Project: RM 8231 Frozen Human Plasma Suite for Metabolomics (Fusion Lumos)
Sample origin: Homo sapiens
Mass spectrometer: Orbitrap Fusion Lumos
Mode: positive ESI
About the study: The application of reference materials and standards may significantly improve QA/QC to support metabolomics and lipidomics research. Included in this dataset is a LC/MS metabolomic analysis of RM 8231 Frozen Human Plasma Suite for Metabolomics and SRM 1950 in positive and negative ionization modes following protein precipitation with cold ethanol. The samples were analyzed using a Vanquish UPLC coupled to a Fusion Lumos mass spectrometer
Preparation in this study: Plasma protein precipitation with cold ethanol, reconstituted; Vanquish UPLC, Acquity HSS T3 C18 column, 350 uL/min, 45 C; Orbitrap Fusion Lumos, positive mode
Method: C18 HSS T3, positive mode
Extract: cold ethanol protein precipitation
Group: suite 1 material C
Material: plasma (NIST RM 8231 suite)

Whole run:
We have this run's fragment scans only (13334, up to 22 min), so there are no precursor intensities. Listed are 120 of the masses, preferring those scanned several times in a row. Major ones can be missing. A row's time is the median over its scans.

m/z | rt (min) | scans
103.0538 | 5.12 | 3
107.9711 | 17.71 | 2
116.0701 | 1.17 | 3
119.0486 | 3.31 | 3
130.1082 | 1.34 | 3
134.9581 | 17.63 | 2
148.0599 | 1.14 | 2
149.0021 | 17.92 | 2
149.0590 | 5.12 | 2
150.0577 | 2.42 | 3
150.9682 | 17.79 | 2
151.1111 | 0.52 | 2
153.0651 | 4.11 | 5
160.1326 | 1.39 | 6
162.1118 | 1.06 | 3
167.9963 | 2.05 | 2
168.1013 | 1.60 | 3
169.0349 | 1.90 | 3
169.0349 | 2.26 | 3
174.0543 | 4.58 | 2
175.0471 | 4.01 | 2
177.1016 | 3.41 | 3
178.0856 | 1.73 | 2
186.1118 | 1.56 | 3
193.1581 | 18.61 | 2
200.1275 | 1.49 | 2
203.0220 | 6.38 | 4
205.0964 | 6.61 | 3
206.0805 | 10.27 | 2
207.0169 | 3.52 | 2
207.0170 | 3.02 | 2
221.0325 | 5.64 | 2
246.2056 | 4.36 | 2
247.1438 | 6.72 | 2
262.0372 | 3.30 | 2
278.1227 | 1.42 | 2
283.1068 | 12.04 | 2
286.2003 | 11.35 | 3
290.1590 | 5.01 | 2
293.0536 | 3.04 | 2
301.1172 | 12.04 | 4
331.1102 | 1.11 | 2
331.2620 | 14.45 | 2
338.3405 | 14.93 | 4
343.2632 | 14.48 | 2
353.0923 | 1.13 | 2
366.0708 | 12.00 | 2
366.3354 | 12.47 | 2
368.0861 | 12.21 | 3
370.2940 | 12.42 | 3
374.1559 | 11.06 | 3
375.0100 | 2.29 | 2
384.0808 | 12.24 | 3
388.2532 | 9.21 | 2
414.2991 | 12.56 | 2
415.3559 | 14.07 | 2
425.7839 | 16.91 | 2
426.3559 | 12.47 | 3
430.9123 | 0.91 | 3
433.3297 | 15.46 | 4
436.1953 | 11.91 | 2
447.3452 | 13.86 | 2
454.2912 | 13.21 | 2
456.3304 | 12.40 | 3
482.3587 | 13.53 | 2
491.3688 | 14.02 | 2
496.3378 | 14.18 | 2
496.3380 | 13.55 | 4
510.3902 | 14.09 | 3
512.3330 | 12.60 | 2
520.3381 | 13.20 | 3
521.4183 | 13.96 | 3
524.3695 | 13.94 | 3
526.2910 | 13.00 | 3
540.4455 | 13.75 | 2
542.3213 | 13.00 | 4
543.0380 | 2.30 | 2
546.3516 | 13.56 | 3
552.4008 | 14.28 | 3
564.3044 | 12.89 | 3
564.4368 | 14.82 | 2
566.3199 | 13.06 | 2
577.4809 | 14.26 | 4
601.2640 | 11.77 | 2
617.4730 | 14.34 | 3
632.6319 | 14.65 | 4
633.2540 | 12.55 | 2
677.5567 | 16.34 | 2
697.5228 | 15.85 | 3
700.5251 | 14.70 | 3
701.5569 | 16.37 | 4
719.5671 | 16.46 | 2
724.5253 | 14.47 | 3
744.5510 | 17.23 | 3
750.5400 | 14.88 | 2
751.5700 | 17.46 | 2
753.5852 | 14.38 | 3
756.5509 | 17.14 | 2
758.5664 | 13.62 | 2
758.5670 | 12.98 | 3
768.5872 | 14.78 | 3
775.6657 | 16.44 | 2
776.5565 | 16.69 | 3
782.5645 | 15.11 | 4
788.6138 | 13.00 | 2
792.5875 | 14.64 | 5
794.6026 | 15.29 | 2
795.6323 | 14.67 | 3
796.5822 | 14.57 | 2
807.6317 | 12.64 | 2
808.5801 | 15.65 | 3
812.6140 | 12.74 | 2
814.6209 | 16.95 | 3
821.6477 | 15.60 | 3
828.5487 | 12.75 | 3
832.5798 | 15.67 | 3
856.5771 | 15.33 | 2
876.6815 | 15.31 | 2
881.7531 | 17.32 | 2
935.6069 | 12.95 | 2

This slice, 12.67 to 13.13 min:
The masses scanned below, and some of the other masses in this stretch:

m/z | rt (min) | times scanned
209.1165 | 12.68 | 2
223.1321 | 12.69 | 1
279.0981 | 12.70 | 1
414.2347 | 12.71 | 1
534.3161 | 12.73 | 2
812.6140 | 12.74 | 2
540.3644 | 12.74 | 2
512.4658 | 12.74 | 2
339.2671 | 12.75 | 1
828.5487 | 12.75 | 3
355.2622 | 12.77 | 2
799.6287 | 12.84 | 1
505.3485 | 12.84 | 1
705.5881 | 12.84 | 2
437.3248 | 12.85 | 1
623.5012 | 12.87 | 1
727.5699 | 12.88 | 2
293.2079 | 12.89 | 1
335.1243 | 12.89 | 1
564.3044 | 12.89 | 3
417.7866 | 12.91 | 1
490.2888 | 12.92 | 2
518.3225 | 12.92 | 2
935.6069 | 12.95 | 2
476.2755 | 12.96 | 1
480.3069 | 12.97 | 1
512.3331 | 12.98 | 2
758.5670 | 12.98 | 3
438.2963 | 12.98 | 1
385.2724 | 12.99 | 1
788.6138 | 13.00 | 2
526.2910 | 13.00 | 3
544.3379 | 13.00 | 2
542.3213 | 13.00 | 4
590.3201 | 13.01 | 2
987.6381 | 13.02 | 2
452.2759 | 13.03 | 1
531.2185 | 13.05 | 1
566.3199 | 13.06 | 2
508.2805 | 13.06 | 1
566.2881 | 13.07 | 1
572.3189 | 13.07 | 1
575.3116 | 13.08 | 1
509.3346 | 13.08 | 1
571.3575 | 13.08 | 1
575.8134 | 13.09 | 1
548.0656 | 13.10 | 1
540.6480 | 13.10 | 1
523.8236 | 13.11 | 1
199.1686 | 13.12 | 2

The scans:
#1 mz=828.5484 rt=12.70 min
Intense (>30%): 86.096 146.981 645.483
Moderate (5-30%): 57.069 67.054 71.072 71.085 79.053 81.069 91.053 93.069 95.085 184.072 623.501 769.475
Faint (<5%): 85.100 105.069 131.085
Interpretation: Likely formula C46H80NO8P ([M+Na]+, ion C46H80NNaO8P+). (p = 0.82). Class: Glycerophospholipids.
Peaks: 57.069 C4H9+ | 67.054 C5H7+ | 71.085 C5H11+ | 79.053 C6H7+ | 81.069 C6H9+ | 85.100 C6H13+ | 86.096 C5H12N+ | 91.053 C7H7+ | 93.069 C7H9+ | 95.085 C7H11+ | 105.069 C8H9+ | 131.085 C10H11+ | 146.981 C2H5NaO4P+ | 769.475 C43H71NaO8P+ (loss of C3H9N)

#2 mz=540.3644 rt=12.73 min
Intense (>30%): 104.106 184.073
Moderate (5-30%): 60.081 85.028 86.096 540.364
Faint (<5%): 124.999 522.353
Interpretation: Likely formula C26H54NO8P ([M+H]+, ion C26H55NO8P+). (p = 0.94). Class: Glycerophospholipids.
Peaks: 60.081 C3H10N+ | 85.028 C4H5O2+ | 86.096 C5H12N+ | 104.106 C5H14NO+ | 124.999 C2H6O4P+ | 184.073 C5H15NO4P+ | 522.353 C26H53NO7P+ (loss of H2O) | 540.364 C26H55NO8P+ precursor

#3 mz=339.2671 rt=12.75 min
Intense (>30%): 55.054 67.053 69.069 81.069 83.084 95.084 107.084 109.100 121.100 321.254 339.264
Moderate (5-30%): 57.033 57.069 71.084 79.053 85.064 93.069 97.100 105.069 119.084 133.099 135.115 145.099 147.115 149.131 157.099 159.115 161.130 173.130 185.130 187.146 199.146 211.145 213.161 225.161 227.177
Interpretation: Fragments with one fitting formula: 79.053 C6H7+, 69.069 C5H9+, 67.053 C5H7+, 57.069 C4H9+, 57.033 C3H5O+, 55.054 C4H7+.

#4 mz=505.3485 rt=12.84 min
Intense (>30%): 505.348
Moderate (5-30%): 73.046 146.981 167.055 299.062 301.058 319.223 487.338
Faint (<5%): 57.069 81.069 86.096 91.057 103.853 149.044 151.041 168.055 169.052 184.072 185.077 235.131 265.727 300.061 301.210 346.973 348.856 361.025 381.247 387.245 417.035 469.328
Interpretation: Fragments with one fitting formula: 149.044 C6H5N4O+, 86.096 C5H12N+, 81.069 C6H9+, 57.069 C4H9+.

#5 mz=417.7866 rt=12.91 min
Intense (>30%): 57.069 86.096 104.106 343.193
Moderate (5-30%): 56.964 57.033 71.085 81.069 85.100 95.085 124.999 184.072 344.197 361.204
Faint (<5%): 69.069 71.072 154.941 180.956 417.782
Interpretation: Fragments with one fitting formula: 104.106 C5H14NO+, 95.085 C7H11+, 86.096 C5H12N+, 85.100 C6H13+, 81.069 C6H9+, 71.085 C5H11+, 57.069 C4H9+, 57.033 C3H5O+.

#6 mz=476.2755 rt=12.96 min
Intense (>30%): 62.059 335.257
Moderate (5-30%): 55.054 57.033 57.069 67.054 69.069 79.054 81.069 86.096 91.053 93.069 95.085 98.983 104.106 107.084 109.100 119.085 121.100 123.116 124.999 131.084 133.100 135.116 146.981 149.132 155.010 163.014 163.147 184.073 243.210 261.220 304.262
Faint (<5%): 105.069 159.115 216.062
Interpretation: Composition C23H43NO7P+; not identified further. (p = 1.00). Class: Glycerophospholipids.
Peaks: 55.054 C4H7+ | 57.033 C3H5O+ | 57.069 C4H9+ | 62.059 C2H8NO+ | 67.054 C5H7+ | 69.069 C5H9+ | 79.054 C6H7+ | 81.069 C6H9+ | 86.096 C5H12N+ | 91.053 C7H7+ | 93.069 C7H9+ | 95.085 C7H11+ | 98.983 H4O4P+ | 104.106 C5H14NO+ | 105.069 C8H9+ | 107.084 C8H11+ | 109.100 C8H13+ | 119.085 C9H11+ | 121.100 C9H13+ | 123.116 C9H15+ | 124.999 C2H6O4P+ | 131.084 C10H11+ | 133.100 C10H13+ | 135.116 C10H15+ | 149.132 C11H17+ | 155.010 C3H8O5P+ | 159.115 C12H15+ | 163.014 C5H8O4P+ | 163.147 C12H19+ | 184.073 C5H15NO4P+ | 216.062 C5H15NO6P+ | 243.210 C18H27+ | 261.220 C18H29O+ | 304.262 C20H34NO+ | 335.257 C21H35O3+

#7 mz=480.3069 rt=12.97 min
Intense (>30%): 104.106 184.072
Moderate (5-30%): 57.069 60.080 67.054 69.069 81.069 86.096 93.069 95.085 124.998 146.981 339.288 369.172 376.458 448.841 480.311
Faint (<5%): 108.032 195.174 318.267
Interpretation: Composition C23H47NO7P+; not identified further. (p = 1.00). Class: Glycerophospholipids.
Peaks: 57.069 C4H9+ | 60.080 C3H10N+ | 67.054 C5H7+ | 69.069 C5H9+ | 81.069 C6H9+ | 86.096 C5H12N+ | 93.069 C7H9+ | 95.085 C7H11+ | 104.106 C5H14NO+ | 124.998 C2H6O4P+ | 184.072 C5H15NO4P+ | 339.288 C21H39O3+

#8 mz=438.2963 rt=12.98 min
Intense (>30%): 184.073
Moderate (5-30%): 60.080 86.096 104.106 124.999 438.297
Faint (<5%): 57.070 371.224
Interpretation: Likely formula C21H44NO6P ([M+H]+, ion C21H45NO6P+). (p = 0.95). Class: Glycerophospholipids.
Peaks: 57.070 C4H9+ | 60.080 C3H10N+ | 86.096 C5H12N+ | 104.106 C5H14NO+ | 124.999 C2H6O4P+ | 184.073 C5H15NO4P+ | 438.297 C21H45NO6P+ precursor

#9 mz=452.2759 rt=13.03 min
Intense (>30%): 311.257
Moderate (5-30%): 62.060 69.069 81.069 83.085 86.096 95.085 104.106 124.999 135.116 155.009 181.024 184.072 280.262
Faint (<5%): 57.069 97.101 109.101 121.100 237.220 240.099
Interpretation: Composition C21H43NO7P+; not identified further. (p = 1.00). Class: Glycerophospholipids.
Peaks: 57.069 C4H9+ | 62.060 C2H8NO+ | 69.069 C5H9+ | 81.069 C6H9+ | 83.085 C6H11+ | 86.096 C5H12N+ | 95.085 C7H11+ | 97.101 C7H13+ | 104.106 C5H14NO+ | 109.101 C8H13+ | 121.100 C9H13+ | 124.999 C2H6O4P+ | 135.116 C10H15+ | 155.009 C3H8O5P+ | 181.024 C5H10O5P+ | 184.072 C5H15NO4P+ | 237.220 C16H29O+ | 240.099 C8H19NO5P+ | 280.262 C18H34NO+ | 311.257 C19H35O3+

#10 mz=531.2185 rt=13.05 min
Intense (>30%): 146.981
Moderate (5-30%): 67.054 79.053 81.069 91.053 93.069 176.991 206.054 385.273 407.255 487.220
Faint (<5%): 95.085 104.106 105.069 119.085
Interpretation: Fragments with one fitting formula: 93.069 C7H9+, 91.053 C7H7+, 81.069 C6H9+, 79.053 C6H7+, 67.054 C5H7+.

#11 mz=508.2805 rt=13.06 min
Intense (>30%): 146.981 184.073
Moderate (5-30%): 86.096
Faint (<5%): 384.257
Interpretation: Composition C27H43NO6P+; not identified further. Another ion of the same compound would help confirm this. (p = 0.91).
Peaks: 86.096 C5H12N+ | 184.073 C5H15NO4P+

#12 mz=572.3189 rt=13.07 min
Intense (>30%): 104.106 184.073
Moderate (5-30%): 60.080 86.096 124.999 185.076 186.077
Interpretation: Fragments with one fitting formula: 104.106 C5H14NO+, 86.096 C5H12N+, 60.080 C3H10N+.

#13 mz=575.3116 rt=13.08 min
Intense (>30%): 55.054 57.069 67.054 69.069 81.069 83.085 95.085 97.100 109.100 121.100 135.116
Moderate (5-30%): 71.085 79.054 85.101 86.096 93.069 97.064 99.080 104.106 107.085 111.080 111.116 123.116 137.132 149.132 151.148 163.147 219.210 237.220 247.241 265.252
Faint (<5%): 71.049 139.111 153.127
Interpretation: Fragments with one fitting formula: 163.147 C12H19+, 149.132 C11H17+, 137.132 C10H17+, 135.116 C10H15+, 123.116 C9H15+, 121.100 C9H13+, 111.116 C8H15+, 111.080 C7H11O+, 109.100 C8H13+, 107.085 C8H11+, 104.106 C5H14NO+, 99.080 C6H11O+, 97.100 C7H13+, 97.064 C6H9O+, 95.085 C7H11+, 93.069 C7H9+, 86.096 C5H12N+, 85.101 C6H13+, 83.085 C6H11+, 81.069 C6H9+, 79.054 C6H7+, 71.085 C5H11+, 69.069 C5H9+, 67.054 C5H7+, 57.069 C4H9+, 55.054 C4H7+.

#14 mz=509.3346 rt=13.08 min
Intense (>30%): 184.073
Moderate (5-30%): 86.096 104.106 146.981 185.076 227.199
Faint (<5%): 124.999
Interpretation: Composition C24H50N2O7P+; not identified further. (p = 0.95).
Chance of each structure for C24H49N2O7P [M+H]+: CCCCCCCCCCCCCCCC(=O)NC(COP(=O)([O-])OCC[N+](C)(C)C)C(=O)O 0.14 | none of these 0.86
Peaks: 86.096 C5H12N+ | 104.106 C5H14NO+ | 124.999 C2H6O4P+ | 184.073 C5H15NO4P+ | 227.199 C14H27O2+

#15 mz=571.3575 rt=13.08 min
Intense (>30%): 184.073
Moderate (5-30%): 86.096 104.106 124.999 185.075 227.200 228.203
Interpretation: Lipid LPC 22:5 (C30H52NO7P, [M+H]+); chains and positions are not fixed. The selected precursor is its M+1 isotope peak. (p = 0.90)

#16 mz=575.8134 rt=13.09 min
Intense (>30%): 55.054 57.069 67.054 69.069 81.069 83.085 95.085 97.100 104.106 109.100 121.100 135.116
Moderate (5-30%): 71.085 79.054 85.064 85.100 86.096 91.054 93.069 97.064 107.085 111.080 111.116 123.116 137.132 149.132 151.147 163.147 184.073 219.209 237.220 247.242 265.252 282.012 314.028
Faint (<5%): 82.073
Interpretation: Fragments with one fitting formula: 163.147 C12H19+, 151.147 C11H19+, 149.132 C11H17+, 137.132 C10H17+, 135.116 C10H15+, 123.116 C9H15+, 121.100 C9H13+, 111.116 C8H15+, 111.080 C7H11O+, 109.100 C8H13+, 107.085 C8H11+, 104.106 C5H14NO+, 97.100 C7H13+, 97.064 C6H9O+, 95.085 C7H11+, 93.069 C7H9+, 91.054 C7H7+, 86.096 C5H12N+, 85.100 C6H13+, 85.064 C5H9O+, 83.085 C6H11+, 81.069 C6H9+, 79.054 C6H7+, 71.085 C5H11+, 69.069 C5H9+, 67.054 C5H7+, 57.069 C4H9+, 55.054 C4H7+.

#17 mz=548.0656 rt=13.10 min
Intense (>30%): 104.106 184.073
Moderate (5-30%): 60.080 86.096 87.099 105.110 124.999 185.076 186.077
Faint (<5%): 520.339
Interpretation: Tentative formulas, best first: C15H24N3O15P2+, score 0.39. Fragments with one fitting formula: 104.106 C5H14NO+, 86.096 C5H12N+, 60.080 C3H10N+.

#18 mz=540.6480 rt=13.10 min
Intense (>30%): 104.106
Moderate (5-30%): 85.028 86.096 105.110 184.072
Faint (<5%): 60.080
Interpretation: Fragments with one fitting formula: 104.106 C5H14NO+, 86.096 C5H12N+, 85.028 C4H5O2+.

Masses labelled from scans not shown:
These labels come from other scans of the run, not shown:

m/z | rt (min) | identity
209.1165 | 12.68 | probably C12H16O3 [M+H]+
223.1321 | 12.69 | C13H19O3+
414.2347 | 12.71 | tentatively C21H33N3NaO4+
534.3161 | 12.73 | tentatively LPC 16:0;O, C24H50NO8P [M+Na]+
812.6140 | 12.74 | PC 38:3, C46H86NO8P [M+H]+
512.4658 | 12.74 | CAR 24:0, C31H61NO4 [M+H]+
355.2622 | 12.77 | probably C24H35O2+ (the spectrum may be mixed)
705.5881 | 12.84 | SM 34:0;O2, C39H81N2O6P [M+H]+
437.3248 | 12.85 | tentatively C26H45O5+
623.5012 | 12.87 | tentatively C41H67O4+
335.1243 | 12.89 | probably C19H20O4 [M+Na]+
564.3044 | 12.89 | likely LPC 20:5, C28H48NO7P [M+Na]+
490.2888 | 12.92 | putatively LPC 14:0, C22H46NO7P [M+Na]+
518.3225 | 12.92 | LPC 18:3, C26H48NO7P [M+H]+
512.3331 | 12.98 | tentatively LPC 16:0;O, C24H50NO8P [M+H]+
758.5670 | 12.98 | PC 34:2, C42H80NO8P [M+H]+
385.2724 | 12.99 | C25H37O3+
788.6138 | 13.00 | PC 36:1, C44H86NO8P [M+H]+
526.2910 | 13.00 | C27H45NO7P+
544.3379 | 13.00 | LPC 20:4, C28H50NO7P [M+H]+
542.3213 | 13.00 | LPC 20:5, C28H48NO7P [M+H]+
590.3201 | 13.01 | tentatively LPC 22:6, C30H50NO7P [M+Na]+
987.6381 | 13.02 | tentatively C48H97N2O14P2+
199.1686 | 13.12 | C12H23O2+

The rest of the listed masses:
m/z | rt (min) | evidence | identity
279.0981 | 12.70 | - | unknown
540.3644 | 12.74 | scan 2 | probably C26H54NO8P [M+H]+
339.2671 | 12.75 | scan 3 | unknown
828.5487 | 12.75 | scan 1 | probably C46H80NO8P [M+Na]+
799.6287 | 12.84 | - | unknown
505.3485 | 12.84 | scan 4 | unknown
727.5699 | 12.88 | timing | probably [M+Na]+ of the molecule that gives 705.5881 (SM 34:0;O2)
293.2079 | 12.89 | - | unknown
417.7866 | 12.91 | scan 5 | unknown
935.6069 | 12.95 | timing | probably [2M+H]+ of the molecule that gives 490.2888 (putatively LPC 14:0)
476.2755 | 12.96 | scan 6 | C23H43NO7P+
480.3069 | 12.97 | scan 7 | C23H47NO7P+
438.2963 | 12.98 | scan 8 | probably C21H44NO6P [M+H]+
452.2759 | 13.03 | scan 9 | C21H43NO7P+
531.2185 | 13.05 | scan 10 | unknown
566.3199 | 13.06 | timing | probably [M+Na]+ of the molecule that gives 544.3379 (LPC 20:4)
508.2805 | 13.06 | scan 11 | probably C27H43NO6P+
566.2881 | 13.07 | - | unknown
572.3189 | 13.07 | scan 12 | unknown
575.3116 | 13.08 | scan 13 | unknown
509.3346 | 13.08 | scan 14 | C24H50N2O7P+
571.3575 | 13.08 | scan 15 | perhaps an isotope peak of C30H53NO7P+
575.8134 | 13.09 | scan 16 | unknown
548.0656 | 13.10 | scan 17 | unknown
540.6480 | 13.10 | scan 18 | unknown
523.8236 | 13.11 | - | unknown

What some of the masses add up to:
- At 12.84 min, 2 masses probably come from one molecule, SM 34:0;O2 (C39H81N2O6P): 705.5881 [M+H]+ and 727.5699 [M+Na]+.
- At 12.92 min, 2 masses probably come from one molecule, putatively LPC 14:0 (C22H46NO7P): 490.2888 [M+Na]+ and 935.6069 [2M+H]+.
- At 13.00 min, 2 masses probably come from one molecule, LPC 20:4 (C28H50NO7P): 544.3379 [M+H]+ and 566.3199 [M+Na]+.